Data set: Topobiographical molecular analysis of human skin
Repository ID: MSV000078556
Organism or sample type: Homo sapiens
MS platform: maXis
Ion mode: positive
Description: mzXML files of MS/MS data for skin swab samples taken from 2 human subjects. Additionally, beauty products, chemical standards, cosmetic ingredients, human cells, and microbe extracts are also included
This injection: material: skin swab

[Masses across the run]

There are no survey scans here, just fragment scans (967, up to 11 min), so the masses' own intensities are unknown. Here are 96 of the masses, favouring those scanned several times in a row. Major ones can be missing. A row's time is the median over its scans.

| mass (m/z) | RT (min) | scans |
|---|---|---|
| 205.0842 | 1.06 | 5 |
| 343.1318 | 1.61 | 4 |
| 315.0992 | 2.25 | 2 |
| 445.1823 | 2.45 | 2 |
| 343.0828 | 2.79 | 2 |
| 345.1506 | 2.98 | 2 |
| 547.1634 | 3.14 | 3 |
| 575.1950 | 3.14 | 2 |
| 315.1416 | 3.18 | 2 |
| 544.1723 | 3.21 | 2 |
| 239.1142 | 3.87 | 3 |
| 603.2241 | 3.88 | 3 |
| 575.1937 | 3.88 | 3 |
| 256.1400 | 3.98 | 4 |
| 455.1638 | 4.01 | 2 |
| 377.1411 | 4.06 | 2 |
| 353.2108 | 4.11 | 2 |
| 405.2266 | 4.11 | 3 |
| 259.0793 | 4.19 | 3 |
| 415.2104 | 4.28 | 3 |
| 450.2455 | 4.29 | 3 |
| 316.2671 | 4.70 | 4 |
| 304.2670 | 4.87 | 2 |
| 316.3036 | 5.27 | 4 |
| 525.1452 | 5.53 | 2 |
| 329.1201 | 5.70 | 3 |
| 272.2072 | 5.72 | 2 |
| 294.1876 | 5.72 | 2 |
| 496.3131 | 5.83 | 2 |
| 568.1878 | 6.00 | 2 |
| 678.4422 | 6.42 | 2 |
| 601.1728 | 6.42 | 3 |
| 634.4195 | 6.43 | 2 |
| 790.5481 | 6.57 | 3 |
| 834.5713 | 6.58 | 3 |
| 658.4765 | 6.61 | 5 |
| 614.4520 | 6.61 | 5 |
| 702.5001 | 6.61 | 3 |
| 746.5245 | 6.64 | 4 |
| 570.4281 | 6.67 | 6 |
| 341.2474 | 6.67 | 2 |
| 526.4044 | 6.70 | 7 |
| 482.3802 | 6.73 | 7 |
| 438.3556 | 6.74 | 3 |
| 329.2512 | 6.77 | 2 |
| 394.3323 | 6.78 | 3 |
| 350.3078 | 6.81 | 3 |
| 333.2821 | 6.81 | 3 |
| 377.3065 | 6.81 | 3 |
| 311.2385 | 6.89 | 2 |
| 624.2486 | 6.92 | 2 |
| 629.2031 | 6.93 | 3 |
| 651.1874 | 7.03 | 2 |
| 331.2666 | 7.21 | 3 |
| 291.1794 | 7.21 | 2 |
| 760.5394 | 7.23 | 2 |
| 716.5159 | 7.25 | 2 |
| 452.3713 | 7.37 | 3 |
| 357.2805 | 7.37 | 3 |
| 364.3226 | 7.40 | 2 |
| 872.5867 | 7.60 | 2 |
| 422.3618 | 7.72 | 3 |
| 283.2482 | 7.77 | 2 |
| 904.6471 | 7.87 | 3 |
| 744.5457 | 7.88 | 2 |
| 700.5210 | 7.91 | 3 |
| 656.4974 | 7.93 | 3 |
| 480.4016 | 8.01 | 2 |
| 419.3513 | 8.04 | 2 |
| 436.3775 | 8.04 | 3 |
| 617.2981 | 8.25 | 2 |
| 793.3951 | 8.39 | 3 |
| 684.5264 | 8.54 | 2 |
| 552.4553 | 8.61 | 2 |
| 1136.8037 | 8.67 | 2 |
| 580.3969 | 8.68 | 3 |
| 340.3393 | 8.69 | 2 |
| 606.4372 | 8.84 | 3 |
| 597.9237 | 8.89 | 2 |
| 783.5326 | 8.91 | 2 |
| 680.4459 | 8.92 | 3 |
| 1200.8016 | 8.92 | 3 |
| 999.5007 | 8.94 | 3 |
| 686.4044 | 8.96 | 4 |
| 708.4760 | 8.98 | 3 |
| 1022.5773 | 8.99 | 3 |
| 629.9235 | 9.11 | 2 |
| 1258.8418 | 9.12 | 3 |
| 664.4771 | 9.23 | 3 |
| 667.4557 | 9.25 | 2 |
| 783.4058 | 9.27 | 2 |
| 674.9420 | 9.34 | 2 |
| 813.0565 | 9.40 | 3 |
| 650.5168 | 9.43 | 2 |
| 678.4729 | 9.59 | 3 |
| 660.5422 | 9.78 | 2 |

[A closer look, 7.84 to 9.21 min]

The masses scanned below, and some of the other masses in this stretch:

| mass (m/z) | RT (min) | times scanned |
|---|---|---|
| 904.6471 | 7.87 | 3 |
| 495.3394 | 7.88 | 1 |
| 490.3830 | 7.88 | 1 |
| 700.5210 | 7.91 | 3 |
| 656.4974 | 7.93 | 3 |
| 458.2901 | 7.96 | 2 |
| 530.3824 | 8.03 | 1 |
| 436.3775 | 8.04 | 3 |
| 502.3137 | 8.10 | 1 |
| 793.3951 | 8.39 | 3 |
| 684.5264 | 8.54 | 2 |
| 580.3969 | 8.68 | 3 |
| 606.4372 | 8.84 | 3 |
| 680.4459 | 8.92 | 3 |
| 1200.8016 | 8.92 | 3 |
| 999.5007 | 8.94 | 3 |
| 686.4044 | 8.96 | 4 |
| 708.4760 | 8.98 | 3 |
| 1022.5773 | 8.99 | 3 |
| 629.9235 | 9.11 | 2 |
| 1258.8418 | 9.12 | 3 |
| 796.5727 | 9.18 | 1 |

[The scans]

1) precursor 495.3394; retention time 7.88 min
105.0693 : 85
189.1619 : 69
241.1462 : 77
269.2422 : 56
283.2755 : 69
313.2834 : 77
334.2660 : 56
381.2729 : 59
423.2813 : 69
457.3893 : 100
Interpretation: Best ion formula, uncertain: C30H48NaO4+. This ion alone may not settle the call.

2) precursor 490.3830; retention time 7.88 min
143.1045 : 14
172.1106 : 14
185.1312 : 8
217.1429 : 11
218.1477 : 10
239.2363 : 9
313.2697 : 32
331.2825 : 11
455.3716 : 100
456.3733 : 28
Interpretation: Best ion formula, uncertain: C30H52NO4+. This ion alone may not settle the call. Estimated probability 0.63.
Peaks: 143.1045 C8H15O2+ | 172.1106 C12H14N+ | 185.1312 C14H17+ | 217.1429 C11H21O4+ | 239.2363 C16H31O+ | 313.2697 C19H37O3+ loss of C11H15NO | 331.2825 C19H39O4+ loss of C11H13N

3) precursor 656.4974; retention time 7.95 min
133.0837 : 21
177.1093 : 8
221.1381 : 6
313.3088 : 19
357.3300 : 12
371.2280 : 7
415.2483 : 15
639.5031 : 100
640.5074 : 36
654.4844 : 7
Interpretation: Best ion formula, uncertain: C33H70NO11+. This spectrum alone may not be enough to confirm it.

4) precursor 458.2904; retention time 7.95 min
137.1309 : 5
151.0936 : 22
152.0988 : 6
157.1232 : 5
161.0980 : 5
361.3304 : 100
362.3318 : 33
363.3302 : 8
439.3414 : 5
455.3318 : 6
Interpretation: Best ion formula, uncertain: C25H41NNaO5+. This ion alone may not settle the call. Some main peaks are unassigned, so the spectrum may be mixed.

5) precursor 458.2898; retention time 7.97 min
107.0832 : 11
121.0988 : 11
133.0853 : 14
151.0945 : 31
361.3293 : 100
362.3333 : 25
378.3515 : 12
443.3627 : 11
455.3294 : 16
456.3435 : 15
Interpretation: Best ion formula, uncertain: C25H41NNaO5+. This ion alone may not settle the call. Some main peaks are unassigned, so the spectrum may be mixed.

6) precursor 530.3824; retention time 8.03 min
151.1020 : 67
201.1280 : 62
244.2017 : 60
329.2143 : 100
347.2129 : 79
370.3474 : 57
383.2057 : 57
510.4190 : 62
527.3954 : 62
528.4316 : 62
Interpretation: Best ion formula, uncertain: C32H52NO5+.

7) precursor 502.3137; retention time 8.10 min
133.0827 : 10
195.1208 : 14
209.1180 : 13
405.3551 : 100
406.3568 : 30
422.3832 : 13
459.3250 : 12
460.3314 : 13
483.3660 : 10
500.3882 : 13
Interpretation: The ion is C27H45NNaO6+. This ion alone may not settle the call. Some main peaks are unassigned, so the spectrum may be mixed.

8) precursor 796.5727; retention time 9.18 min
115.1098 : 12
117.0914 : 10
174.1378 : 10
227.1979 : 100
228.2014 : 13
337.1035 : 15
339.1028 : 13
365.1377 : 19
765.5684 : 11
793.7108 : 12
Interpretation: Best ion formula, uncertain: C48H78NO8+. Estimated probability 0.58.
Peaks: 115.1098 C7H15O+ | 117.0914 C6H13O2+ | 227.1979 C14H27O2+ | 337.1035 C20H17O5+ | 365.1377 C22H21O5+

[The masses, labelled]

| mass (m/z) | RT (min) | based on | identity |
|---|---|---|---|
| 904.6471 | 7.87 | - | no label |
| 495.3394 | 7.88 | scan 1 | tentatively C30H48NaO4+ |
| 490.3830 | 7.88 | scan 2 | tentatively C30H52NO4+ |
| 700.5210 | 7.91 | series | likely a PEG-type polymer or detergent, in a series with steps of C2H4O |
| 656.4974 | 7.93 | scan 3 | tentatively C33H70NO11+, in a PEG-type series, so probably a contaminant |
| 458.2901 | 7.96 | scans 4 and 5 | tentatively C25H41NNaO5+ (the spectrum may be mixed) |
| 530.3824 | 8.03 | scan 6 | tentatively C32H52NO5+ |
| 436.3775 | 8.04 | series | likely a PEG-type polymer or detergent, in a series with steps of C2H4O |
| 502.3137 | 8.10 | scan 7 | probably C27H45NNaO6+ (the spectrum may be mixed) |
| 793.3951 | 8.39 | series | likely a PEG-type polymer or detergent, in a series with steps of C2H4O |
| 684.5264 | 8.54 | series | likely a PEG-type polymer or detergent, in a series with steps of C2H4O |
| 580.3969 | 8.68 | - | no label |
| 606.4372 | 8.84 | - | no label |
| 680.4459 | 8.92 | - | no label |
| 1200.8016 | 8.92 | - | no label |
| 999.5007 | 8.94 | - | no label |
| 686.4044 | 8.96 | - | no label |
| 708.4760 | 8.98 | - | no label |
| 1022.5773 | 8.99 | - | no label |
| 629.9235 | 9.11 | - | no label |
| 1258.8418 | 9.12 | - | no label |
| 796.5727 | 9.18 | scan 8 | tentatively C48H78NO8+ |